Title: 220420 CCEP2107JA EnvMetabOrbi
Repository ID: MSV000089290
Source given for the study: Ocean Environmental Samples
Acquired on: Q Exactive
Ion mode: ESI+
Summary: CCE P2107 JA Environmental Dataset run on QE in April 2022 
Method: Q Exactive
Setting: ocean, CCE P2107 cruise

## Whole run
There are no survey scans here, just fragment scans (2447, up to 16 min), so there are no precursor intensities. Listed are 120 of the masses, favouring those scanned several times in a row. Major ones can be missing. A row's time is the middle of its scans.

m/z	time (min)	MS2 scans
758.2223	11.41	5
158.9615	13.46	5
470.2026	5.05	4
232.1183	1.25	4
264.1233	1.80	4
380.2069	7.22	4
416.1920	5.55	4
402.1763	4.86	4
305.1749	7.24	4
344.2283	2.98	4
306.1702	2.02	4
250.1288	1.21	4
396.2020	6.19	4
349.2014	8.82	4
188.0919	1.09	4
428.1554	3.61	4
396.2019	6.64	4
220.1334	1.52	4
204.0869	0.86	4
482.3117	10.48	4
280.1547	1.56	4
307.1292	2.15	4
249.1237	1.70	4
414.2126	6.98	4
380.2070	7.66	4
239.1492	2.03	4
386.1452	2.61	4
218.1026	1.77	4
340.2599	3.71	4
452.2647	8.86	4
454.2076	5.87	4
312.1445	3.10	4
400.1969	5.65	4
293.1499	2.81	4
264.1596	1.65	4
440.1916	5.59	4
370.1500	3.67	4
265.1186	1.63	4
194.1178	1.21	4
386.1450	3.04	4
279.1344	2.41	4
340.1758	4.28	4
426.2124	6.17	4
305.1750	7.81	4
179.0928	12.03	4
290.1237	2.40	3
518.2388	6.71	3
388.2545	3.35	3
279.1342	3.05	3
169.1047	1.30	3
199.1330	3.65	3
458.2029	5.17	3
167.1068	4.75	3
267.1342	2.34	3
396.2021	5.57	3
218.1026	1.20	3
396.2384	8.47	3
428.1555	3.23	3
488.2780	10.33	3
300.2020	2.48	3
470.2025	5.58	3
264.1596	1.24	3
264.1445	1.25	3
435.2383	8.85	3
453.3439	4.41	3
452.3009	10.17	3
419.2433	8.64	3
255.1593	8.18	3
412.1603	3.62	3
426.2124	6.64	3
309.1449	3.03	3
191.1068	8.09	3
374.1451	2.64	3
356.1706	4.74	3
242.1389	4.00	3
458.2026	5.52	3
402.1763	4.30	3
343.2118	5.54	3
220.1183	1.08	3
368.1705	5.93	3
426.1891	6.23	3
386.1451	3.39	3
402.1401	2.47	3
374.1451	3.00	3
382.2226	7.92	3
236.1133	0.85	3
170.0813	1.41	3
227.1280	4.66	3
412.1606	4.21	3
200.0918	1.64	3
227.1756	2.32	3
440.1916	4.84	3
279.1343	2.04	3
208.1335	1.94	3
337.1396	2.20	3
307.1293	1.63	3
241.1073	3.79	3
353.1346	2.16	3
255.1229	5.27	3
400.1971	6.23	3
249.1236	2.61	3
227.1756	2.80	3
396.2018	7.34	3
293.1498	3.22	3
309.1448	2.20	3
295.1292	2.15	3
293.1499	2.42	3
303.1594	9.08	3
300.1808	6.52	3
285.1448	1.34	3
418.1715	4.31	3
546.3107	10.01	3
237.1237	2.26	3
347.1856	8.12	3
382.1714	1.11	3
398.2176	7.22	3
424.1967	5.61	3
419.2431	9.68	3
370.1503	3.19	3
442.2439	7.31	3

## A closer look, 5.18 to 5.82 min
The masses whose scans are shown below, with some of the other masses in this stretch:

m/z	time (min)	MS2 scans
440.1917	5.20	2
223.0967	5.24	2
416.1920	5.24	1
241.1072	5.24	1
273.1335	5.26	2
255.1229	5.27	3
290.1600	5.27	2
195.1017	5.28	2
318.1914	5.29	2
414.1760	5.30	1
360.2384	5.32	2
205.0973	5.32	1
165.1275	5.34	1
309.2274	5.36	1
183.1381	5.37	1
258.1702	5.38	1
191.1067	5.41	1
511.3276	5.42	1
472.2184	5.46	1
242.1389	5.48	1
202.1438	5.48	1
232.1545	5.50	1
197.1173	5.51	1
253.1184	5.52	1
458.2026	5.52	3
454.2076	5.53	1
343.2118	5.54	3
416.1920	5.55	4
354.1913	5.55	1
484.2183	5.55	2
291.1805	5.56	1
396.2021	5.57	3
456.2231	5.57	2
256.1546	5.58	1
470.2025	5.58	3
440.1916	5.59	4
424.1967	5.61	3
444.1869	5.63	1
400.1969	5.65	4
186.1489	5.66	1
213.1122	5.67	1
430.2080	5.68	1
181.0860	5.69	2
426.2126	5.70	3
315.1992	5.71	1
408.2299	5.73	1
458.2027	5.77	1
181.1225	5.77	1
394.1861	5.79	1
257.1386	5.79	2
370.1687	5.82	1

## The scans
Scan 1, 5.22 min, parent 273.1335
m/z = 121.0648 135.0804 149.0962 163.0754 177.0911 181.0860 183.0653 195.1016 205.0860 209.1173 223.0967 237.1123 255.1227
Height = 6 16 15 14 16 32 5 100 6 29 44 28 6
Likely formula C13H20O6 ([M+H]+, ion C13H21O6+).
Annotated peaks: 121.0648 C8H9O+; 135.0804 C9H11O+; 163.0754 C10H11O2+; 177.0911 C11H13O2+; 181.0860 C10H13O3+; 183.0653 C9H11O4+; 195.1016 C11H15O3+; 205.0860 C12H13O3+; 209.1173 C12H17O3+; 223.0967 C12H15O4+; 237.1123 C13H17O4+; 255.1227 C13H19O5+

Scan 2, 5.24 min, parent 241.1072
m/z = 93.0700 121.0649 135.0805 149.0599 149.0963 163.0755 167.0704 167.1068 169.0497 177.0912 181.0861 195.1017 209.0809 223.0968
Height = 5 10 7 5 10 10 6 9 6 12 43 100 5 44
Composition C12H17O5+; not identified further.
Annotated peaks: 93.0700 C7H9+; 121.0649 C8H9O+; 135.0805 C9H11O+; 149.0599 C9H9O2+; 163.0755 C10H11O2+; 167.0704 C9H11O3+; 167.1068 C10H15O2+; 169.0497 C8H9O4+; 177.0912 C11H13O2+; 181.0861 C10H13O3+; 195.1017 C11H15O3+; 209.0809 C11H13O4+; 223.0968 C12H15O4+

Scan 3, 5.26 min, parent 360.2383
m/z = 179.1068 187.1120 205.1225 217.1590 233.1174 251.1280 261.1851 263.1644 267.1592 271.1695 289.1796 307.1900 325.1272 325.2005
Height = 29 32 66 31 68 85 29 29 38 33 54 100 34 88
Likely formula C18H30O6 ([M+NH4]+, ion C18H34NO6+).
Annotated peaks: 179.1068 C11H15O2+; 187.1120 C13H15O+; 217.1590 C15H21O+; 261.1851 C17H25O2+; 263.1644 C16H23O3+; 267.1592 C15H23O4+; 271.1695 C18H23O2+; 289.1796 C18H25O3+; 307.1900 C18H27O4+; 325.2005 C18H29O5+

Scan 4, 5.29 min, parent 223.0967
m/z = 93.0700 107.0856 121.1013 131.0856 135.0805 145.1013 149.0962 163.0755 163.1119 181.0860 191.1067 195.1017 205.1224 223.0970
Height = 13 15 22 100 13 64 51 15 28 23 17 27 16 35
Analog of 12-hydroxyjasmonic acid (O=C(O)CC1CCC(=O)C1CC=CCCO); mass difference -4.0313, -H4. Formula C12H14O4, [M+H]+. The link is tentative.
Annotated peaks: 93.0700 C7H9+; 107.0856 C8H11+; 163.0755 C10H11O2+; 223.0970 C12H15O4+ (precursor)

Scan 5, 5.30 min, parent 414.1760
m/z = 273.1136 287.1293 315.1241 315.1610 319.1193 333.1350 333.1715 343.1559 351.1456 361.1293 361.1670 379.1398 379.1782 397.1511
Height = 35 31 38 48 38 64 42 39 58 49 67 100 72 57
Likely formula C19H24O9 ([M+NH4]+, ion C19H28NO9+).

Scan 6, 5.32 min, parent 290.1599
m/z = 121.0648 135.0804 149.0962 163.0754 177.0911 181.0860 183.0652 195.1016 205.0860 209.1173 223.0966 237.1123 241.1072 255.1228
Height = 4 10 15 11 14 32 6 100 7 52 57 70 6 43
Appears at about the same time as scan 1, and together they fit one molecule, C13H20O6, as [M+H]+ there and [M+NH4]+ here. So this ion is probably C13H24NO6+.
Annotated peaks: 121.0648 C8H9O+; 135.0804 C9H11O+; 163.0754 C10H11O2+; 177.0911 C11H13O2+; 181.0860 C10H13O3+; 195.1016 C11H15O3+; 205.0860 C12H13O3+; 209.1173 C12H17O3+; 223.0966 C12H15O4+; 237.1123 C13H17O4+; 241.1072 C12H17O5+; 255.1228 C13H19O5+

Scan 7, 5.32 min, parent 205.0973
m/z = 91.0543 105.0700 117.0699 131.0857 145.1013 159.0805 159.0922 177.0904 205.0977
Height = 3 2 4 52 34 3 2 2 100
Composition C11H13N2O2+; not identified further.
Annotated peaks: 91.0543 C7H7+; 105.0700 C8H9+; 117.0699 C9H9+; 159.0922 C10H11N2+; 205.0977 C11H13N2O2+ (precursor)

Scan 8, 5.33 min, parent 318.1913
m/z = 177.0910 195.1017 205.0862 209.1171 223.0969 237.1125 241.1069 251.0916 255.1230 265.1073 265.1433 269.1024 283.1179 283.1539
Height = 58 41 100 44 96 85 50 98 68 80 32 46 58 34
Likely formula C15H24O6 ([M+NH4]+, ion C15H28NO6+).
Annotated peaks: 205.0862 C12H13O3+; 209.1171 C12H17O3+; 223.0969 C12H15O4+; 237.1125 C13H17O4+; 241.1069 C12H17O5+; 255.1230 C13H19O5+; 265.1433 C15H21O4+; 283.1539 C15H23O5+

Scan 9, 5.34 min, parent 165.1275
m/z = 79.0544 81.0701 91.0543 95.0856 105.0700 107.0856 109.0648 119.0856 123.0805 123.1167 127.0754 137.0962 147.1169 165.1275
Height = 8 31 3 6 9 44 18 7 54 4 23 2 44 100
Composition C11H17O+; not identified further.
Annotated peaks: 79.0544 C6H7+; 81.0701 C6H9+; 91.0543 C7H7+; 95.0856 C7H11+; 105.0700 C8H9+; 107.0856 C8H11+; 109.0648 C7H9O+; 119.0856 C9H11+; 123.0805 C8H11O+; 123.1167 C9H15+; 137.0962 C9H13O+; 147.1169 C11H15+; 165.1275 C11H17O+ (precursor)

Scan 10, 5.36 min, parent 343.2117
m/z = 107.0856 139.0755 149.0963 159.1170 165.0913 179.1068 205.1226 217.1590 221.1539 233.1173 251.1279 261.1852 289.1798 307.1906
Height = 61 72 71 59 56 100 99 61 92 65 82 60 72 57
Likely formula C18H30O6 ([M+H]+, ion C18H31O6+).
Annotated peaks: 107.0856 C8H11+; 139.0755 C8H11O2+; 159.1170 C12H15+; 165.0913 C10H13O2+; 179.1068 C11H15O2+; 217.1590 C15H21O+; 221.1539 C14H21O2+; 261.1852 C17H25O2+; 289.1798 C18H25O3+; 307.1906 C18H27O4+

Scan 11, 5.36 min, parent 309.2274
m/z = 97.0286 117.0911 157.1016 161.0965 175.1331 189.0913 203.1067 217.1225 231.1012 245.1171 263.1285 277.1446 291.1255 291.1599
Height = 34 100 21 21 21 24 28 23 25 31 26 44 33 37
Likely formula C15H32O6 ([M+H]+, ion C15H33O6+). Some main peaks are unassigned, so the spectrum may be mixed.

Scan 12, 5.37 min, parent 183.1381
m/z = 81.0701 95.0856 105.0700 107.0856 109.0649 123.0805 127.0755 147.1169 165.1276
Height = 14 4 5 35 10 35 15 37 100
Likely formula C11H18O2 ([M+H]+, ion C11H19O2+).
Annotated peaks: 81.0701 C6H9+; 95.0856 C7H11+; 105.0700 C8H9+; 107.0856 C8H11+; 109.0649 C7H9O+; 123.0805 C8H11O+; 127.0755 C7H11O2+; 147.1169 C11H15+; 165.1276 C11H17O+

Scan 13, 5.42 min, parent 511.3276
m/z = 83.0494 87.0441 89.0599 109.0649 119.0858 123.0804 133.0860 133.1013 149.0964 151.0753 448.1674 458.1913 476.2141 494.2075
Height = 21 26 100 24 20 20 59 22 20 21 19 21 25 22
Fragments with one fitting formula: 123.0804 C8H11O+, 119.0858 C9H11+, 109.0649 C7H9O+, 89.0599 C4H9O2+, 87.0441 C4H7O2+, 83.0494 C5H7O+. Often a marker: 89.0599 (polyethylene glycol unit); isomers are possible. Ranked ion formulas (unconfirmed): C28H47O8+ 0.21. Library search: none.

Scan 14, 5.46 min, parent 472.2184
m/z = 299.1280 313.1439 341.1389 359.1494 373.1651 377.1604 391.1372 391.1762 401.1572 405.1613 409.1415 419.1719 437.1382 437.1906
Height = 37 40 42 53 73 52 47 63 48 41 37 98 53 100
Likely formula C22H30O10 ([M+NH4]+, ion C22H34NO10+).
Annotated peaks: 313.1439 C19H21O4+; 341.1389 C20H21O5+; 359.1494 C20H23O6+; 373.1651 C21H25O6+; 377.1604 C20H25O7+; 391.1762 C21H27O7+

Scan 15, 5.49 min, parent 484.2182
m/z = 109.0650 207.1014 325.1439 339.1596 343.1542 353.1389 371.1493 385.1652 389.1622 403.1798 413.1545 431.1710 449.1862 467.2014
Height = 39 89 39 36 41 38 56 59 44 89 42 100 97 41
Likely formula C23H30O10 ([M+NH4]+, ion C23H34NO10+).
Annotated peaks: 109.0650 C7H9O+; 207.1014 C12H15O3+; 325.1439 C20H21O4+; 339.1596 C21H23O4+; 343.1542 C20H23O5+; 353.1389 C21H21O5+; 371.1493 C21H23O6+; 385.1652 C22H25O6+; 431.1710 C23H27O8+

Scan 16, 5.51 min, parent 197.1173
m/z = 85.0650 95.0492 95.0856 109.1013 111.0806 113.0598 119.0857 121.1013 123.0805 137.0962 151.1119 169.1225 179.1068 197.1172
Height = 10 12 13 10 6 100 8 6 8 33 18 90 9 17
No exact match. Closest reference: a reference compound, C=CCc1cc(OC)c(O)cc1C ([M+H]+ 179.1067), shifted by +18.0106 (+H2O). Ion formula C11H17O3+. Suggests water added: a hydrated form, or a less dehydrated ion of the same compound. The scaffold is a hypothesis.
Annotated peaks: 95.0492 C6H7O+; 95.0856 C7H11+; 109.1013 C8H13+; 111.0806 C7H11O+; 113.0598 C6H9O2+; 119.0857 C9H11+; 123.0805 C8H11O+; 137.0962 C9H13O+; 151.1119 C10H15O+; 169.1225 C10H17O2+; 179.1068 C11H15O2+; 197.1172 C11H17O3+ (precursor)

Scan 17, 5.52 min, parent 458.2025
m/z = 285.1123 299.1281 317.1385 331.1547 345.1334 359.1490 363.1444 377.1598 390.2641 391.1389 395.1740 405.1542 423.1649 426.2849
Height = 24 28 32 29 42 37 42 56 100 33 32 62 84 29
Likely formula C21H28O10 ([M+NH4]+, ion C21H32NO10+).
Annotated peaks: 299.1281 C18H19O4+; 317.1385 C18H21O5+; 331.1547 C19H23O5+; 345.1334 C19H21O6+; 359.1490 C20H23O6+; 363.1444 C19H23O7+; 377.1598 C20H25O7+; 391.1389 C20H23O8+; 405.1542 C21H25O8+; 423.1649 C21H27O9+

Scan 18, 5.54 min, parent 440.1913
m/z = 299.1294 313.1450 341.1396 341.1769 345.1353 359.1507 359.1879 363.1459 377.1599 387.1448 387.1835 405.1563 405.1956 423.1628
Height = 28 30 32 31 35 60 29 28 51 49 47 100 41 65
Composition C21H30NO9+; not identified further.

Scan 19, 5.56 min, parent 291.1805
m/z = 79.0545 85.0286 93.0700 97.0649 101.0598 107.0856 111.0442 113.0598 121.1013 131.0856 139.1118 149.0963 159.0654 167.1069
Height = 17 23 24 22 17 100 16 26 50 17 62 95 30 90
Likely formula C14H26O6 ([M+H]+, ion C14H27O6+).
Annotated peaks: 79.0545 C6H7+; 85.0286 C4H5O2+; 93.0700 C7H9+; 97.0649 C6H9O+; 101.0598 C5H9O2+; 107.0856 C8H11+; 111.0442 C6H7O2+; 113.0598 C6H9O2+; 139.1118 C9H15O+; 159.0654 C7H11O4+

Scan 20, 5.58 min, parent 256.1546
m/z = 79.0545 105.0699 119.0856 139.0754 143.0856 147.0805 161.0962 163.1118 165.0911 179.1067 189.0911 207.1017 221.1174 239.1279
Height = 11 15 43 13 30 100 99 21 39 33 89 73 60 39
Likely formula C13H18O4 ([M+NH4]+, ion C13H22NO4+).
Structure candidates for C13H18O4 [M+NH4]+, most likely first: methyl 2-[3-oxo-2-[(E)-4-oxopent-2-enyl]cyclopentyl]acetate, COC(=O)CC1CCC(=O)C1CC=CC(C)=O: 18%; something else: 82%
Annotated peaks: 79.0545 C6H7+; 105.0699 C8H9+; 119.0856 C9H11+; 139.0754 C8H11O2+; 143.0856 C11H11+; 147.0805 C10H11O+; 161.0962 C11H13O+; 163.1118 C11H15O+; 165.0911 C10H13O2+; 179.1067 C11H15O2+; 189.0911 C12H13O2+; 207.1017 C12H15O3+; 221.1174 C13H17O3+; 239.1279 C13H19O4+

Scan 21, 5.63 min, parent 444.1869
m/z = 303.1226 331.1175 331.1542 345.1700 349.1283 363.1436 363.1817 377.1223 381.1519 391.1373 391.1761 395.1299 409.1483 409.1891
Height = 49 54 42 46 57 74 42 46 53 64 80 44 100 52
Likely formula C20H26O10 ([M+NH4]+, ion C20H30NO10+).
Annotated peaks: 303.1226 C17H19O5+; 331.1175 C18H19O6+; 331.1542 C19H23O5+; 349.1283 C18H21O7+; 363.1436 C19H23O7+

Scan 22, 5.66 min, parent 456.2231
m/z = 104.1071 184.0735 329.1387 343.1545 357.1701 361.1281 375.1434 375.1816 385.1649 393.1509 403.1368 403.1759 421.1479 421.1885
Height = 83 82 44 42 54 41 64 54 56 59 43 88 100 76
Fragments with one fitting formula: 104.1071 C5H14NO+. Often a marker: 104.1071 (choline); isomers are possible. No formula scored well. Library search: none.

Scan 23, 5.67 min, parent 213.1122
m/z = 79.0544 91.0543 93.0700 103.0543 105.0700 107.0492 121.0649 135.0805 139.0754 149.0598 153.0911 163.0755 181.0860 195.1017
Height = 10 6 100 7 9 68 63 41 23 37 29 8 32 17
Likely formula C11H16O4 ([M+H]+, ion C11H17O4+).
Annotated peaks: 79.0544 C6H7+; 91.0543 C7H7+; 93.0700 C7H9+; 103.0543 C8H7+; 105.0700 C8H9+; 107.0492 C7H7O+; 121.0649 C8H9O+; 135.0805 C9H11O+; 139.0754 C8H11O2+; 149.0598 C9H9O2+; 153.0911 C9H13O2+; 163.0755 C10H11O2+; 181.0860 C10H13O3+; 195.1017 C11H15O3+

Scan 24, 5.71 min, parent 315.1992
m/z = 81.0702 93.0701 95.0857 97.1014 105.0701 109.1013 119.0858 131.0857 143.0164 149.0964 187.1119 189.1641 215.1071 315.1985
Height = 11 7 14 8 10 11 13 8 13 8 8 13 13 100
Fragments with one fitting formula: 109.1013 C8H13+, 105.0701 C8H9+, 97.1014 C7H13+, 95.0857 C7H11+, 93.0701 C7H9+, 81.0702 C6H9+. Ranked ion formulas (unconfirmed): C17H31O3S+ 0.28. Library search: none.

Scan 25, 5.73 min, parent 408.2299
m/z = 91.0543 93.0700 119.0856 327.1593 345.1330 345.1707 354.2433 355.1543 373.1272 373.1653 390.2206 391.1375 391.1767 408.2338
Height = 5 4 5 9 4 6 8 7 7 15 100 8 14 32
Losses from the precursor: H2O to 390.2206. Ranked ion formulas (unconfirmed): C22H35NO4P+ 0.20. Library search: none.

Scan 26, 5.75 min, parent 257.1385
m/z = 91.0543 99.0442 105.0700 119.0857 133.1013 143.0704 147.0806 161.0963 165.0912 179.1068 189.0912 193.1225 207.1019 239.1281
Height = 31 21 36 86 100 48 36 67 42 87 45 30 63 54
Likely formula C13H20O5 ([M+H]+, ion C13H21O5+).
Annotated peaks: 91.0543 C7H7+; 99.0442 C5H7O2+; 105.0700 C8H9+; 119.0857 C9H11+; 143.0704 C7H11O3+; 147.0806 C10H11O+; 161.0963 C11H13O+; 165.0912 C10H13O2+; 179.1068 C11H15O2+; 189.0912 C12H13O2+; 193.1225 C12H17O2+; 207.1019 C12H15O3+; 239.1281 C13H19O4+

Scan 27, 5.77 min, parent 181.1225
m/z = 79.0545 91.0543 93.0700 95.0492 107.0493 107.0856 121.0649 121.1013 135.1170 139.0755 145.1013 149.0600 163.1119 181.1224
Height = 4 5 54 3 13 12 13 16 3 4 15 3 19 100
Composition C11H17O2+; not identified further.
Annotated peaks: 79.0545 C6H7+; 91.0543 C7H7+; 93.0700 C7H9+; 95.0492 C6H7O+; 107.0493 C7H7O+; 107.0856 C8H11+; 121.0649 C8H9O+; 135.1170 C10H15+; 139.0755 C8H11O2+; 163.1119 C11H15O+; 181.1224 C11H17O2+ (precursor)

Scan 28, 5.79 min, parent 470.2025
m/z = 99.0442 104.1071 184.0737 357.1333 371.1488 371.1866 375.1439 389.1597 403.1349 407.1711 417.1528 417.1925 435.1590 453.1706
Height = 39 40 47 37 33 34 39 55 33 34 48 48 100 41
Fragments with one fitting formula: 104.1071 C5H14NO+, 99.0442 C5H7O2+. Often a marker: 104.1071 (choline); isomers are possible. No formula scored well. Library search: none.

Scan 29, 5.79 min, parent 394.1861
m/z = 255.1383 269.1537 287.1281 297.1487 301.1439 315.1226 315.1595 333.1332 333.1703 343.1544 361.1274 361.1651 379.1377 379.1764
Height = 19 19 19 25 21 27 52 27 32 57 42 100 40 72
Ion formula probably C20H28NO7+.
Annotated peaks: 255.1383 C17H19O2+; 269.1537 C18H21O2+; 287.1281 C17H19O4+; 297.1487 C19H21O3+; 301.1439 C18H21O4+; 315.1226 C18H19O5+; 315.1595 C19H23O4+; 333.1332 C18H21O6+; 333.1703 C19H25O5+

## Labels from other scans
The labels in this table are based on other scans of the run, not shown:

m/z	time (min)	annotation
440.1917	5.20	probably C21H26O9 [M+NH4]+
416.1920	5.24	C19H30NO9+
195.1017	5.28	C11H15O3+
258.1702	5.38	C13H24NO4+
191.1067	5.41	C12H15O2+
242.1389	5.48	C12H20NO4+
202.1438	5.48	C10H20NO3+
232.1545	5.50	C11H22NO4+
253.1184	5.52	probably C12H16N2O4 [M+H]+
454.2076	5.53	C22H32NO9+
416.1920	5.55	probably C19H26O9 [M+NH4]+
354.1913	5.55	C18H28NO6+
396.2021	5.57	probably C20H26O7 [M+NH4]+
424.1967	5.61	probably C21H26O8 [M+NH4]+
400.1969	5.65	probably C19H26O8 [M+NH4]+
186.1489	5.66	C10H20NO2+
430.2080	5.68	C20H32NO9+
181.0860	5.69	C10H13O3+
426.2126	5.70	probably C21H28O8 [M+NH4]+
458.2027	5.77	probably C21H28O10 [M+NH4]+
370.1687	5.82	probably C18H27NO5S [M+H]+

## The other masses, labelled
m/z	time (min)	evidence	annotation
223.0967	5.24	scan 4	probably C12H14O4 [M+H]+
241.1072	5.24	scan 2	C12H17O5+
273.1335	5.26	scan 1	probably C13H20O6 [M+H]+
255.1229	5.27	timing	probably [M+H-H2O]+ of the molecule that gives 273.1335 (C13H20O6)
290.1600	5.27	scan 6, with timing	probably [M+NH4]+ of the molecule that gives 273.1335 (C13H20O6)
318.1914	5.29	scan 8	probably C15H24O6 [M+NH4]+
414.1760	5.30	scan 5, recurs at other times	probably C19H24O9 [M+NH4]+ (perhaps background, or a peak's tail)
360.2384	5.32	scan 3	probably C18H30O6 [M+NH4]+
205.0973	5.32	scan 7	C11H13N2O2+
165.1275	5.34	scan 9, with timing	probably [M+H-H2O]+ of the molecule that gives 183.1381 (C11H18O2)
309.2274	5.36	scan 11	probably C15H32O6 [M+H]+ (the spectrum may be mixed)
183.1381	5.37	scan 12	probably C11H18O2 [M+H]+
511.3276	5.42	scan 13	unassigned
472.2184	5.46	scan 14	probably C22H30O10 [M+NH4]+
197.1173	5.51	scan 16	C11H17O3+
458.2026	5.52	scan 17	probably C21H28O10 [M+NH4]+
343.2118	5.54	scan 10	probably C18H30O6 [M+H]+
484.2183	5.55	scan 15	probably C23H30O10 [M+NH4]+
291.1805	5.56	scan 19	probably C14H26O6 [M+H]+
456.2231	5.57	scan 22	unassigned
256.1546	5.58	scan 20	probably C13H18O4 [M+NH4]+
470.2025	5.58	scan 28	unassigned
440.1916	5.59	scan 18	probably C21H30NO9+
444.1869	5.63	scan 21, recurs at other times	probably C20H26O10 [M+NH4]+ (perhaps background, or a peak's tail)
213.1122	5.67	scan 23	probably C11H16O4 [M+H]+
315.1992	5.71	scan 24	unassigned
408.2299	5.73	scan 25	unassigned
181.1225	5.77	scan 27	C11H17O2+
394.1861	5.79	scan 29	tentatively C20H28NO7+
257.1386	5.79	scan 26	probably C13H20O5 [M+H]+

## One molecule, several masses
- At 5.26 min, 3 masses probably come from one molecule, C13H20O6: 273.1335 [M+H]+, 290.1600 [M+NH4]+ and 255.1229 [M+H-H2O]+.
- At 5.37 min, 2 masses probably come from one molecule, C11H18O2: 183.1381 [M+H]+ and 165.1275 [M+H-H2O]+.